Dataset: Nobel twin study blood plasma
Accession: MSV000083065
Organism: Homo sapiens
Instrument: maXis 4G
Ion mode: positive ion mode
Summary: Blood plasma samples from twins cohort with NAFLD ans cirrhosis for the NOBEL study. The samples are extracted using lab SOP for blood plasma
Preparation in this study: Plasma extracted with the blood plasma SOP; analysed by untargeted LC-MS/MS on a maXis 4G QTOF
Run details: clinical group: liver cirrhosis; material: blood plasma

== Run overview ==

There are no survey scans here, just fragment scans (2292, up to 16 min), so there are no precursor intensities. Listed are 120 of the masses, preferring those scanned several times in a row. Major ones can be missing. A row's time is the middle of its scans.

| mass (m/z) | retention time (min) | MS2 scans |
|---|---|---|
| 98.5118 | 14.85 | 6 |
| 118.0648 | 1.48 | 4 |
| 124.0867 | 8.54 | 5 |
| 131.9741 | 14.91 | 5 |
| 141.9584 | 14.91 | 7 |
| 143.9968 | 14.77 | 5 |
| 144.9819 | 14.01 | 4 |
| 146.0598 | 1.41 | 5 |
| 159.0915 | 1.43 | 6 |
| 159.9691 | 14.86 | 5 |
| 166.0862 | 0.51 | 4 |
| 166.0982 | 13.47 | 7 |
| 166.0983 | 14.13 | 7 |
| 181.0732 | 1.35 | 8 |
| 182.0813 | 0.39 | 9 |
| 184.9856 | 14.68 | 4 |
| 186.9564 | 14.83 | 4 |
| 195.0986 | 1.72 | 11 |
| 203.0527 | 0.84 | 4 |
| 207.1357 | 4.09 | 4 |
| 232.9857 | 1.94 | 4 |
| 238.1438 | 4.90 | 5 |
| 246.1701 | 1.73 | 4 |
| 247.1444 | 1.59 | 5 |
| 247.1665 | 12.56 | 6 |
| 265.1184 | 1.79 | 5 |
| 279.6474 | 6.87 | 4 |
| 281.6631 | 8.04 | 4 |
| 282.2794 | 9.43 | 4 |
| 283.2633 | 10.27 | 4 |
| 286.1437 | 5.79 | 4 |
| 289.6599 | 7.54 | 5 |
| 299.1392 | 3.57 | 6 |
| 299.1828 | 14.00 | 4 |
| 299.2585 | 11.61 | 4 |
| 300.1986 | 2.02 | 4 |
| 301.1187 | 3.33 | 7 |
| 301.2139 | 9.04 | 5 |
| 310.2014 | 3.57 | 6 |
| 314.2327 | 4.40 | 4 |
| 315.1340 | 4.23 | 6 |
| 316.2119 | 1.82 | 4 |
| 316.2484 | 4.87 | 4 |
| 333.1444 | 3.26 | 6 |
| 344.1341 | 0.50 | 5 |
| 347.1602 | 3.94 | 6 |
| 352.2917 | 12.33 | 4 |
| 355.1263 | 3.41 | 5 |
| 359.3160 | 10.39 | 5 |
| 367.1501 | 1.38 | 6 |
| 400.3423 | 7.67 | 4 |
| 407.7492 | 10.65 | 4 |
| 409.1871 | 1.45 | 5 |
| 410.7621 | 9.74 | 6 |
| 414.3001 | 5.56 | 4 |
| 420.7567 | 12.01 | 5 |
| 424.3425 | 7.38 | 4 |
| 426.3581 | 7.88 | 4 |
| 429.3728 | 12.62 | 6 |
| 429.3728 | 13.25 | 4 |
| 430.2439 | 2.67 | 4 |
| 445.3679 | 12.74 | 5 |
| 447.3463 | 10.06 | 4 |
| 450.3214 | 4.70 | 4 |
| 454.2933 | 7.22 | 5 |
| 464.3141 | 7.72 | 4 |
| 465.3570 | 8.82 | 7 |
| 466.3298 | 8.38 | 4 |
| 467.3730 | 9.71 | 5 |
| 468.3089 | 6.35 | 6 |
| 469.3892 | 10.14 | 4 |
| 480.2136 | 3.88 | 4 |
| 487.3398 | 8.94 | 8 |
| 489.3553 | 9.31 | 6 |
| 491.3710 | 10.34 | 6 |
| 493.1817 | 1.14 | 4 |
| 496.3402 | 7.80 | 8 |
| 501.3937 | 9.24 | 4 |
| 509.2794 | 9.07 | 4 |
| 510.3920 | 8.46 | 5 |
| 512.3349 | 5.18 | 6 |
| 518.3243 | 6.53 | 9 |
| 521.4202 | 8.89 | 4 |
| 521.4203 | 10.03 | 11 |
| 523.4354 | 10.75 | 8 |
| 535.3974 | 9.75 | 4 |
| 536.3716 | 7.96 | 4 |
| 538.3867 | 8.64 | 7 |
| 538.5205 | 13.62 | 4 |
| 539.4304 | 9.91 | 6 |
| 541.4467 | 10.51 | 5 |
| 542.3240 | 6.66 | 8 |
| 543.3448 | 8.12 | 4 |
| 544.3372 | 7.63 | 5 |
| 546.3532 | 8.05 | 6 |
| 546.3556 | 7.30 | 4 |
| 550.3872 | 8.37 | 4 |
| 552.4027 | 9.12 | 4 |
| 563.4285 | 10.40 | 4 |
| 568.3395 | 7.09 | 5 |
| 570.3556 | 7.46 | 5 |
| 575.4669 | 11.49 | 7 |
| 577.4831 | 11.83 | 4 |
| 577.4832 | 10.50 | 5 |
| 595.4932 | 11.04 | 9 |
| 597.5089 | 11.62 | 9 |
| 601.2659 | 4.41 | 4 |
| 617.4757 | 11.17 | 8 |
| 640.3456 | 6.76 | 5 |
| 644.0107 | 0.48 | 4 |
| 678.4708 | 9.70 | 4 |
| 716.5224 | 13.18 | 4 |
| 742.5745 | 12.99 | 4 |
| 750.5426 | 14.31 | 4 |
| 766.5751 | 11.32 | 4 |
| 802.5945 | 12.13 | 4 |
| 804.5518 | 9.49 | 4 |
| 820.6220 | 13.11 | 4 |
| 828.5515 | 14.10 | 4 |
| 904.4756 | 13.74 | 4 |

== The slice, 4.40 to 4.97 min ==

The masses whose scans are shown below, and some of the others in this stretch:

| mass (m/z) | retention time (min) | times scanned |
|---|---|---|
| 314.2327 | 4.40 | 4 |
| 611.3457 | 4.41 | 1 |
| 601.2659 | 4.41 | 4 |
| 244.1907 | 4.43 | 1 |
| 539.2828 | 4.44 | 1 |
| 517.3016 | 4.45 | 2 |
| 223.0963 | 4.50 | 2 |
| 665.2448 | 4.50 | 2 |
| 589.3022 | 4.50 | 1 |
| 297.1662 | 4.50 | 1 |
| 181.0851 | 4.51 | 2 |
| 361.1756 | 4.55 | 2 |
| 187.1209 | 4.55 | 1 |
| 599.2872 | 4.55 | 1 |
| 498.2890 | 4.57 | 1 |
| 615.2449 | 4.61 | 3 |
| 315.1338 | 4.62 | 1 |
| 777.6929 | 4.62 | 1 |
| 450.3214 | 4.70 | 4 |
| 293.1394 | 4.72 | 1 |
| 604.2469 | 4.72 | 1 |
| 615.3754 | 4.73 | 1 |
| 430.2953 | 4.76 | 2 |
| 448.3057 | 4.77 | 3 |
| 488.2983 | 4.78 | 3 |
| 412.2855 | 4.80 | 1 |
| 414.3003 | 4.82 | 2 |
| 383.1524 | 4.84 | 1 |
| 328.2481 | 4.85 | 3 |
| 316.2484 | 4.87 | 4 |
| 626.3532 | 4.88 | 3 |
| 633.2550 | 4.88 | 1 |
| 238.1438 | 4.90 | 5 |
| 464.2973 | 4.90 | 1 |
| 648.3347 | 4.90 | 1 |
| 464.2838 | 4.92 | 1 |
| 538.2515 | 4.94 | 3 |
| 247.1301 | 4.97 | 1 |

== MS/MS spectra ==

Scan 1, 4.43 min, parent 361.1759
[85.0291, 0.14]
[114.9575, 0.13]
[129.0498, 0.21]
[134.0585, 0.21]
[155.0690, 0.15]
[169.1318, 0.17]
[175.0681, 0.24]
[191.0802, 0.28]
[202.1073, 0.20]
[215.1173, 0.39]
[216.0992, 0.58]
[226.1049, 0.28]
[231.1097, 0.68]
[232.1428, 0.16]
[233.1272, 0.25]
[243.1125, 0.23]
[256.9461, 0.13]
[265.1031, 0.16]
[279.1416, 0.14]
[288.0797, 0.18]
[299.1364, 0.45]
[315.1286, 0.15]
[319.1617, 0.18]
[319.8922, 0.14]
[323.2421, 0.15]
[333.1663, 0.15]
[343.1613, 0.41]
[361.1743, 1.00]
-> Assigned ions: 243.1125 C14H15N2O2+, 233.1272 C13H17N2O2+, 215.1173 C13H15N2O+, 202.1073 C9H16NO4+. Ion formula probably C19H25N2O5+.

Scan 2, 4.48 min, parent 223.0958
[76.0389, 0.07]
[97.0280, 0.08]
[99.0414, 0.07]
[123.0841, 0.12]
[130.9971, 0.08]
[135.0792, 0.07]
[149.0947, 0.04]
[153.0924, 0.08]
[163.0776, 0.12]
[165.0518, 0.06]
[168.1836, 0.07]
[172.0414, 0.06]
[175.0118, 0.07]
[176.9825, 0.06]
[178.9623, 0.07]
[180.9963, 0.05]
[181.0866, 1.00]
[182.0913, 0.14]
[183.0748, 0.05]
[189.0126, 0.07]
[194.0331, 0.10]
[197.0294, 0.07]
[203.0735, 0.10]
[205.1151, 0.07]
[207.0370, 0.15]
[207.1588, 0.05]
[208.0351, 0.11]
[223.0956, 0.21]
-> Composition C12H15O4+; not identified further. This scan alone may not settle the call. Confidence 0.98.

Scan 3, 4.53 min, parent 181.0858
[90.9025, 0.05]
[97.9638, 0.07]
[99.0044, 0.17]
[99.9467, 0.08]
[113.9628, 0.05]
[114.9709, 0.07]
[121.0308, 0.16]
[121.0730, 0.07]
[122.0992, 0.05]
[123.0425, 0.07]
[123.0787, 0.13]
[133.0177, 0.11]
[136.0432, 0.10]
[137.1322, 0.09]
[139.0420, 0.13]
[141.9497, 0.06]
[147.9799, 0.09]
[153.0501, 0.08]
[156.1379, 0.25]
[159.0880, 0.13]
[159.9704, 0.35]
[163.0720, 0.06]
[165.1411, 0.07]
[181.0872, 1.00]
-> Unknown.

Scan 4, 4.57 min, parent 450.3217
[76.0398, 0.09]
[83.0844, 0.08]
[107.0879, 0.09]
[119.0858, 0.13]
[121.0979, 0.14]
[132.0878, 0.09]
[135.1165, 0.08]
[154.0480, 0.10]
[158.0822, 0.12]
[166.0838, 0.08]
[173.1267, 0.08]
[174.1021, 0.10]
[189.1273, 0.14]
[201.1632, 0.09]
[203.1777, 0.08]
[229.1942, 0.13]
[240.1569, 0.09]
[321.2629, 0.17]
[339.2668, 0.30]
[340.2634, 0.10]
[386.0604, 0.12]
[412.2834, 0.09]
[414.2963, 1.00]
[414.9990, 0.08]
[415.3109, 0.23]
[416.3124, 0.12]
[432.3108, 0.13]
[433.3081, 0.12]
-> Peaks explained: 339.2668 C24H35O+, 321.2629 C17H37O5+, 229.1942 C17H25+, 189.1273 C13H17O+. Composition C26H44NO5+; not identified further.

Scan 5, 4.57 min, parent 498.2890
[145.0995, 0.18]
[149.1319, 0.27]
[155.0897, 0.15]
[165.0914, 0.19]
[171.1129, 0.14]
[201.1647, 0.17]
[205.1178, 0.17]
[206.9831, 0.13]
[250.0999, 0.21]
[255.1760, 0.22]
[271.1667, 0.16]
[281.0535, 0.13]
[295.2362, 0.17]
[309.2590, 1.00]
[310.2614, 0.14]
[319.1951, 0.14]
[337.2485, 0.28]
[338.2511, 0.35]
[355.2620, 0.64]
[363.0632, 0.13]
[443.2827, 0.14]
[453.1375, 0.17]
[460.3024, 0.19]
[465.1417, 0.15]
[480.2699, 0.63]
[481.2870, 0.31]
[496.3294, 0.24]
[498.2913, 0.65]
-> By mass alone: 171.1129 C8H15N2O2+, 165.0914 C10H13O2+, 149.1319 C11H17+.

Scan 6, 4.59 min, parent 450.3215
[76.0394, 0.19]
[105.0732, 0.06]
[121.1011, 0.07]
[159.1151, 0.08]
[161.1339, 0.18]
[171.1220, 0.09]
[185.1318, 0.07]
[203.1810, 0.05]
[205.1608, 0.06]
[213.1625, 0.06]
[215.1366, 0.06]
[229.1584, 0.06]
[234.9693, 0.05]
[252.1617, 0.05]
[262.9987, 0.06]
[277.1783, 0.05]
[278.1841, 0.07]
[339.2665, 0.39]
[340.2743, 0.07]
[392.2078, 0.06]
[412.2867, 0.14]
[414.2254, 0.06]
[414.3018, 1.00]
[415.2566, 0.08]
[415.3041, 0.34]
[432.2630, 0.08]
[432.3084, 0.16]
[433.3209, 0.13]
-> Composition C26H44NO5+; not identified further.

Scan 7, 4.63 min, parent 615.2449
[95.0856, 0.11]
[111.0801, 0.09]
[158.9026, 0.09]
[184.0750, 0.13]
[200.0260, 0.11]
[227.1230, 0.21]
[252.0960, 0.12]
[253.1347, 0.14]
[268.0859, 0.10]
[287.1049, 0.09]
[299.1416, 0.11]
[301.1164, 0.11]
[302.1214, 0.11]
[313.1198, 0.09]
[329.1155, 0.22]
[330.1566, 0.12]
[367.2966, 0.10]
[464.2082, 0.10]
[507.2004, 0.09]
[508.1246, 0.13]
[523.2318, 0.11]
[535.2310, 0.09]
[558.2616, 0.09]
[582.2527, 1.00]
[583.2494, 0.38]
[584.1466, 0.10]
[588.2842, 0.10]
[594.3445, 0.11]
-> By mass alone: 111.0801 C7H11O+, 95.0856 C7H11+.

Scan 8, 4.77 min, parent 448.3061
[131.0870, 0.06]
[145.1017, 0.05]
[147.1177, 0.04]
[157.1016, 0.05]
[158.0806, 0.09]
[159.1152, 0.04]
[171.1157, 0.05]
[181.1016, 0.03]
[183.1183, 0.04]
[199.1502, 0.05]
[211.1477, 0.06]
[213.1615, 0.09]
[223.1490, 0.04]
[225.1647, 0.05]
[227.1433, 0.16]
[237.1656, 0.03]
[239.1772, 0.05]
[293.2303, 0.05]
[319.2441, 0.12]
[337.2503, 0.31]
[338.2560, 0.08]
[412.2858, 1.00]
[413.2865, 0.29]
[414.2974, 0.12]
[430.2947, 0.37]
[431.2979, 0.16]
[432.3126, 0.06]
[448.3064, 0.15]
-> Tentatively glycocholic acid, CC(CCC(=O)NCC(=O)O)C1CCC2C3C(O)CC4CC(O)CCC4(C)C3CC(O)C12C or a related isomer (C26H43NO6, [M+H-H2O]+). This scan alone may not settle the call. Confidence 0.52.

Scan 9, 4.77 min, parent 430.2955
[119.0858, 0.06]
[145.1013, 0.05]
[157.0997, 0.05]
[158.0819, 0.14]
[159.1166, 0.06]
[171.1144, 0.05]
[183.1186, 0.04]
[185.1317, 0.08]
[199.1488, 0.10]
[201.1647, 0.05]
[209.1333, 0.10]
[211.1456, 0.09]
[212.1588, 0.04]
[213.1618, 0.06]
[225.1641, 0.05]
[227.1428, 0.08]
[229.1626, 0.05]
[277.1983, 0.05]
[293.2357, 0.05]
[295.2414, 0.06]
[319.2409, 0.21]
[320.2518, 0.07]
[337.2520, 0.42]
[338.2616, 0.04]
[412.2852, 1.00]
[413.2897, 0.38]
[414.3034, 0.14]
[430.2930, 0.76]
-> Elutes with scan 8, and the two masses fit one molecule, C26H43NO6, as [M+H-H2O]+ there and [M+H-2H2O]+ here. [M+H-2H2O]+ of C26H43NO6, probably glycocholic acid, CC(CCC(=O)NCC(=O)O)C1CCC2C3C(O)CC4CC(O)CCC4(C)C3CC(O)C12C. Confidence 0.74. Likely class: Steroids and steroid derivatives.
Structure candidates for C26H43NO6 [M+H-2H2O]+, most likely first: glycocholic acid, CC(CCC(=O)NCC(=O)O)C1CCC2C3C(O)CC4CC(O)CCC4(C)C3CC(O)C12C 0.74; CC(CCC(=O)NCC(=O)O)C1CCC2C3(O)CCC4CC(O)CCC4(C)C3CC(O)C12C 0.03; none of these 0.23

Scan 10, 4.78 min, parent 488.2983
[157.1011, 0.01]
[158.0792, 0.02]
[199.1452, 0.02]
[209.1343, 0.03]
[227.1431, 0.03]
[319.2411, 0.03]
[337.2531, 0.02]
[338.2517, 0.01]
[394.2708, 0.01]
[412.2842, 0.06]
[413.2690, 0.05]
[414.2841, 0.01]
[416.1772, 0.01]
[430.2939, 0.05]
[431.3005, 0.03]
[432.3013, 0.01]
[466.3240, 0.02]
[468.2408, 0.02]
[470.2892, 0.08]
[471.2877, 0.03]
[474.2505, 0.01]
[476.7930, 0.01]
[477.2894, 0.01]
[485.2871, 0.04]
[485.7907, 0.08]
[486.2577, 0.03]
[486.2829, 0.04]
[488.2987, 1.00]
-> Elutes with scan 9, and together they fit one molecule, C26H43NO6, as [M+H-2H2O]+ there and [M+Na]+ here. The ion is then C26H43NNaO6+.

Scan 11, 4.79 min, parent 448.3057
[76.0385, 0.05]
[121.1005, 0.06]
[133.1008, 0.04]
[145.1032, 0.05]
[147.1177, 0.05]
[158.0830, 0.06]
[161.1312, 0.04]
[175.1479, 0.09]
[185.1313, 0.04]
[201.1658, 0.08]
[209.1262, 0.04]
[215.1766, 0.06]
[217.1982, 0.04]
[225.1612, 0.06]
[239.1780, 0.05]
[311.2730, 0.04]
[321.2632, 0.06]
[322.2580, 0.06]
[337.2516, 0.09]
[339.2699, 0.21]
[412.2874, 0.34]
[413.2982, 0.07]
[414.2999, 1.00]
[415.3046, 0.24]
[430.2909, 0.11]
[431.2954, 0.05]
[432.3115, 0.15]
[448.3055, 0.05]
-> Appears at about the same time as scan 9, and the two masses fit one molecule, C26H43NO6, as [M+H-2H2O]+ there and [M+H-H2O]+ here. That would make the ion C26H42NO5+.

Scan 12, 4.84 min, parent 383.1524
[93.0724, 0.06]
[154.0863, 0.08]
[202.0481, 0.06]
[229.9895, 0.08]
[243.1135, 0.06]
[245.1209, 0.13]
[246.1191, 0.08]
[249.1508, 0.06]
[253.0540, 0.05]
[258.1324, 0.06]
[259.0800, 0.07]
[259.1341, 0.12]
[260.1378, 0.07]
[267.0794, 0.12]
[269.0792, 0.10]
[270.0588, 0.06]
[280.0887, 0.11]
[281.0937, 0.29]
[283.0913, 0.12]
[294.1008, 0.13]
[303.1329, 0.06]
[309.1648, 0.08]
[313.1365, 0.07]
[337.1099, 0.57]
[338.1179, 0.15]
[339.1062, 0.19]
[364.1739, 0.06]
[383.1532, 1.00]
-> Fragments: 337.1099 C20H18ClN2O+, 280.0887 C18H15ClN+, 154.0863 C8H12NO2+. Ion C22H24ClN2O2+, likely [M+H]+ of C22H23ClN2O2; structure open.

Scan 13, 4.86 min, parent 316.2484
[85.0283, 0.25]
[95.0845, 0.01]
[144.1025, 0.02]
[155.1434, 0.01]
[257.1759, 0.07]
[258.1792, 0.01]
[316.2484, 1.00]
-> Lipid: CAR 10:0 (C17H33NO4, [M+H]+). Branching and the place of the chain on the backbone are not determined.

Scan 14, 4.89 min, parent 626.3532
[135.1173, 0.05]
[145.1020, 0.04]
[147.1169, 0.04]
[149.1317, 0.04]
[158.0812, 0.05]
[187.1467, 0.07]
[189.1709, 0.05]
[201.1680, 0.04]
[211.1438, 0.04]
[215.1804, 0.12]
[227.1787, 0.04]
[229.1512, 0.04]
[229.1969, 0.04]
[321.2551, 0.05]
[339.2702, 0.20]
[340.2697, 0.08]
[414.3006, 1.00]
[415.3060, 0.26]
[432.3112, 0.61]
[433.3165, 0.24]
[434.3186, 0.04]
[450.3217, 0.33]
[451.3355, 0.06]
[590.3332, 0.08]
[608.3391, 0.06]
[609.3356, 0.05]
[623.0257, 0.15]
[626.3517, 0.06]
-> Ion C32H52NO11+, likely [M+H]+ of C32H51NO11; structure open. Confidence 0.93. Likely class: Steroids and steroid derivatives.
Structure candidates for C32H51NO11 [M+H]+, most likely first: Glycochenodeoxycholic acid 3-glucuronide, CC(CCC(=O)NCC(=O)O)C1CCC2C3C(O)CC4CC(OC5OC(C(=O)O)C(O)C(O)C5O)CCC4(C)C3CCC12C 0.14; CC(CCC(=O)NCC(=O)O)C1CCC2C3CCC4CC(OC5OC(C(=O)O)C(O)C(O)C5O)CCC4(C)C3CC(O)C12C (in silico) 0.08; none of these 0.78

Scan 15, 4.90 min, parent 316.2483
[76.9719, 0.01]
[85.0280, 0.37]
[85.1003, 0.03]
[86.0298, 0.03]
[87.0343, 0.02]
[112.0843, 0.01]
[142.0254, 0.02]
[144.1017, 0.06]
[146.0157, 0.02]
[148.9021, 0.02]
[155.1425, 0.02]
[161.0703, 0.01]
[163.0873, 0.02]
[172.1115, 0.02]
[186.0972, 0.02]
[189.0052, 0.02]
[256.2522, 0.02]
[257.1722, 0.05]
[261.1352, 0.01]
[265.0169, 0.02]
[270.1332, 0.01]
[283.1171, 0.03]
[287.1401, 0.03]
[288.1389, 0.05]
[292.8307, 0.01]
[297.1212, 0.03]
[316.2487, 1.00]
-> Composition C17H34NO4+; not identified further. Confidence 1.00.

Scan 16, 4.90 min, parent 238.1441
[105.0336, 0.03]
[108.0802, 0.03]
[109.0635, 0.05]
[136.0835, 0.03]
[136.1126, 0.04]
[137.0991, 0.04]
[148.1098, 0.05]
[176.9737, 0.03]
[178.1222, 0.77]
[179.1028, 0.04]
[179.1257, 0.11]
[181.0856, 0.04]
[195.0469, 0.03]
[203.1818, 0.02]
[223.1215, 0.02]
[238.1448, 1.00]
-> Ion C13H20NO3+, likely [M+H]+ of C13H19NO3; structure open. This scan alone may not settle the call. Confidence 0.83.

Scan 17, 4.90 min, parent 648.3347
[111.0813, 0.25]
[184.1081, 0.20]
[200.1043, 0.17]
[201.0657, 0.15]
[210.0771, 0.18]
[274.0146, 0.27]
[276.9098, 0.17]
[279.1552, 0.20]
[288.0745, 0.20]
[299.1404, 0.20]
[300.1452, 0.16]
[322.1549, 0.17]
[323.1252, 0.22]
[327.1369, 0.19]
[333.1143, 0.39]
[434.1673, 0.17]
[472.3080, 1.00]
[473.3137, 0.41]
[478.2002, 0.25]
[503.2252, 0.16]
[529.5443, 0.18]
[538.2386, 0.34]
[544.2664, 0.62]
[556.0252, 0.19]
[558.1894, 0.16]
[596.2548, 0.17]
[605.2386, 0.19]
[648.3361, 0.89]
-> Comes out with scan 14, and together they fit one molecule, C32H51NO11, as [M+H]+ there and [M+Na]+ here. So this ion is probably C32H51NNaO11+.

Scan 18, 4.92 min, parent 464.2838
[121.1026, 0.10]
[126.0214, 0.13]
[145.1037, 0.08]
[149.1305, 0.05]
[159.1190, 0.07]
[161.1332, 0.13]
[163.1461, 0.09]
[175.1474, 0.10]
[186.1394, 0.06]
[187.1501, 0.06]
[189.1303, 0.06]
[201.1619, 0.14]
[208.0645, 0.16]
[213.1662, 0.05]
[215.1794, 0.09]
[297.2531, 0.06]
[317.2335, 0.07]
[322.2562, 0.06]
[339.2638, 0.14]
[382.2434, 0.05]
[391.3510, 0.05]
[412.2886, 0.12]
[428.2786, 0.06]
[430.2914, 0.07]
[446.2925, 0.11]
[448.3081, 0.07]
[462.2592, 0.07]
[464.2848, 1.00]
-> Peaks explained: 208.0645 C7H14NO4S+, 175.1474 C13H19+, 161.1332 C12H17+, 126.0214 C2H8NO3S+. Composition C26H42NO4S+; not identified further.

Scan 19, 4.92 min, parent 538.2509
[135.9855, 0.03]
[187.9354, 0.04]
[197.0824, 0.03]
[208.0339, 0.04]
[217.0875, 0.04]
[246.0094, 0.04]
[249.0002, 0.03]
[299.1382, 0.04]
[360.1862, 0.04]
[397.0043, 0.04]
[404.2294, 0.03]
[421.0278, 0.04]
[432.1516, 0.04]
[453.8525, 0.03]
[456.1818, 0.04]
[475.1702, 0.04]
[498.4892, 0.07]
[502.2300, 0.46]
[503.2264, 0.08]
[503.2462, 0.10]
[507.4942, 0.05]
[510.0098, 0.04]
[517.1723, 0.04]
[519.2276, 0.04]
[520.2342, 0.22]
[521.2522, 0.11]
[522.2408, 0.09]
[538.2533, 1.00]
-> Assigned ions: 502.2300 C30H30F2N3O2+, 217.0875 C10H14FO4+. Ion formula probably C30H34F2N3O4+.

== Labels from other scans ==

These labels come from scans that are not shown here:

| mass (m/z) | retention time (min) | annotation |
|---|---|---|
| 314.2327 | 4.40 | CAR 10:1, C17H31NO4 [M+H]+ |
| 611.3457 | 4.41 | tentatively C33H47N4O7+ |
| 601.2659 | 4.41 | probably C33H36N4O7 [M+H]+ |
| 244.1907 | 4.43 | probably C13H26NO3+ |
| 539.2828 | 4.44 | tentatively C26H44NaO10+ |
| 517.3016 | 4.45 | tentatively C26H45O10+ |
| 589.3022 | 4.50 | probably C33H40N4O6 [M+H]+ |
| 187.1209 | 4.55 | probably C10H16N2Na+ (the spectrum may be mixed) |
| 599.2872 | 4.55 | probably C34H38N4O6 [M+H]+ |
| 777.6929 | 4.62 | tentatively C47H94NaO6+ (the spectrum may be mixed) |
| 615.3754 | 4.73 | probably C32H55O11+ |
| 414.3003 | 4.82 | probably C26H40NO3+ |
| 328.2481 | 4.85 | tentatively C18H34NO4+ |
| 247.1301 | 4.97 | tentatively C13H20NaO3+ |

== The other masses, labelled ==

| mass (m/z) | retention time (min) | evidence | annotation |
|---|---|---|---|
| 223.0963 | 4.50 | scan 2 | probably C12H15O4+ |
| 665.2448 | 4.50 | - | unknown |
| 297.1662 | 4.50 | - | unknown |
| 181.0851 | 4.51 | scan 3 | unknown |
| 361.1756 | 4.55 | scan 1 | tentatively C19H25N2O5+ |
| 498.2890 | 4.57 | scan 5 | unknown |
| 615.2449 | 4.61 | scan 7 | unknown |
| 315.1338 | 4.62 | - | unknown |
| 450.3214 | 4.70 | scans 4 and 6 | probably C26H44NO5+ |
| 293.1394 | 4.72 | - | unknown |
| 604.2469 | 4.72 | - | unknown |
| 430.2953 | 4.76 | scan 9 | likely glycocholic acid, C26H43NO6 [M+H-2H2O]+ |
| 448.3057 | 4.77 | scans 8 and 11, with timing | probably [M+H-H2O]+ of the molecule that gives 430.2953 (likely glycocholic acid) |
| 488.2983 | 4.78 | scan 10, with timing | probably [M+Na]+ of the molecule that gives 430.2953 (likely glycocholic acid) |
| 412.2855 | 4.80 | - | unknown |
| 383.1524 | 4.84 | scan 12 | probably C22H23ClN2O2 [M+H]+ |
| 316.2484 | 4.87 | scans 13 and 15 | CAR 10:0, C17H33NO4 [M+H]+ |
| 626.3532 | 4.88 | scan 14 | probably C32H51NO11 [M+H]+ |
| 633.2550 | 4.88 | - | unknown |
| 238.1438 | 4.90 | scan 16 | probably C13H19NO3 [M+H]+ |
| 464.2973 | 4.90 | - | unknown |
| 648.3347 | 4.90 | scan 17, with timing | probably [M+Na]+ of the molecule that gives 626.3532 (C32H51NO11) |
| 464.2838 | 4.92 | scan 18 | probably C26H42NO4S+ |
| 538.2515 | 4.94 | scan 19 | tentatively C30H34F2N3O4+ |

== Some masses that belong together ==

- At 4.76 min, 3 masses probably come from one molecule, likely glycocholic acid (C26H43NO6): 430.2953 [M+H-2H2O]+, 488.2983 [M+Na]+ and 448.3057 [M+H-H2O]+.
- At 4.88 min, 2 masses probably come from one molecule, C32H51NO11: 626.3532 [M+H]+ and 648.3347 [M+Na]+.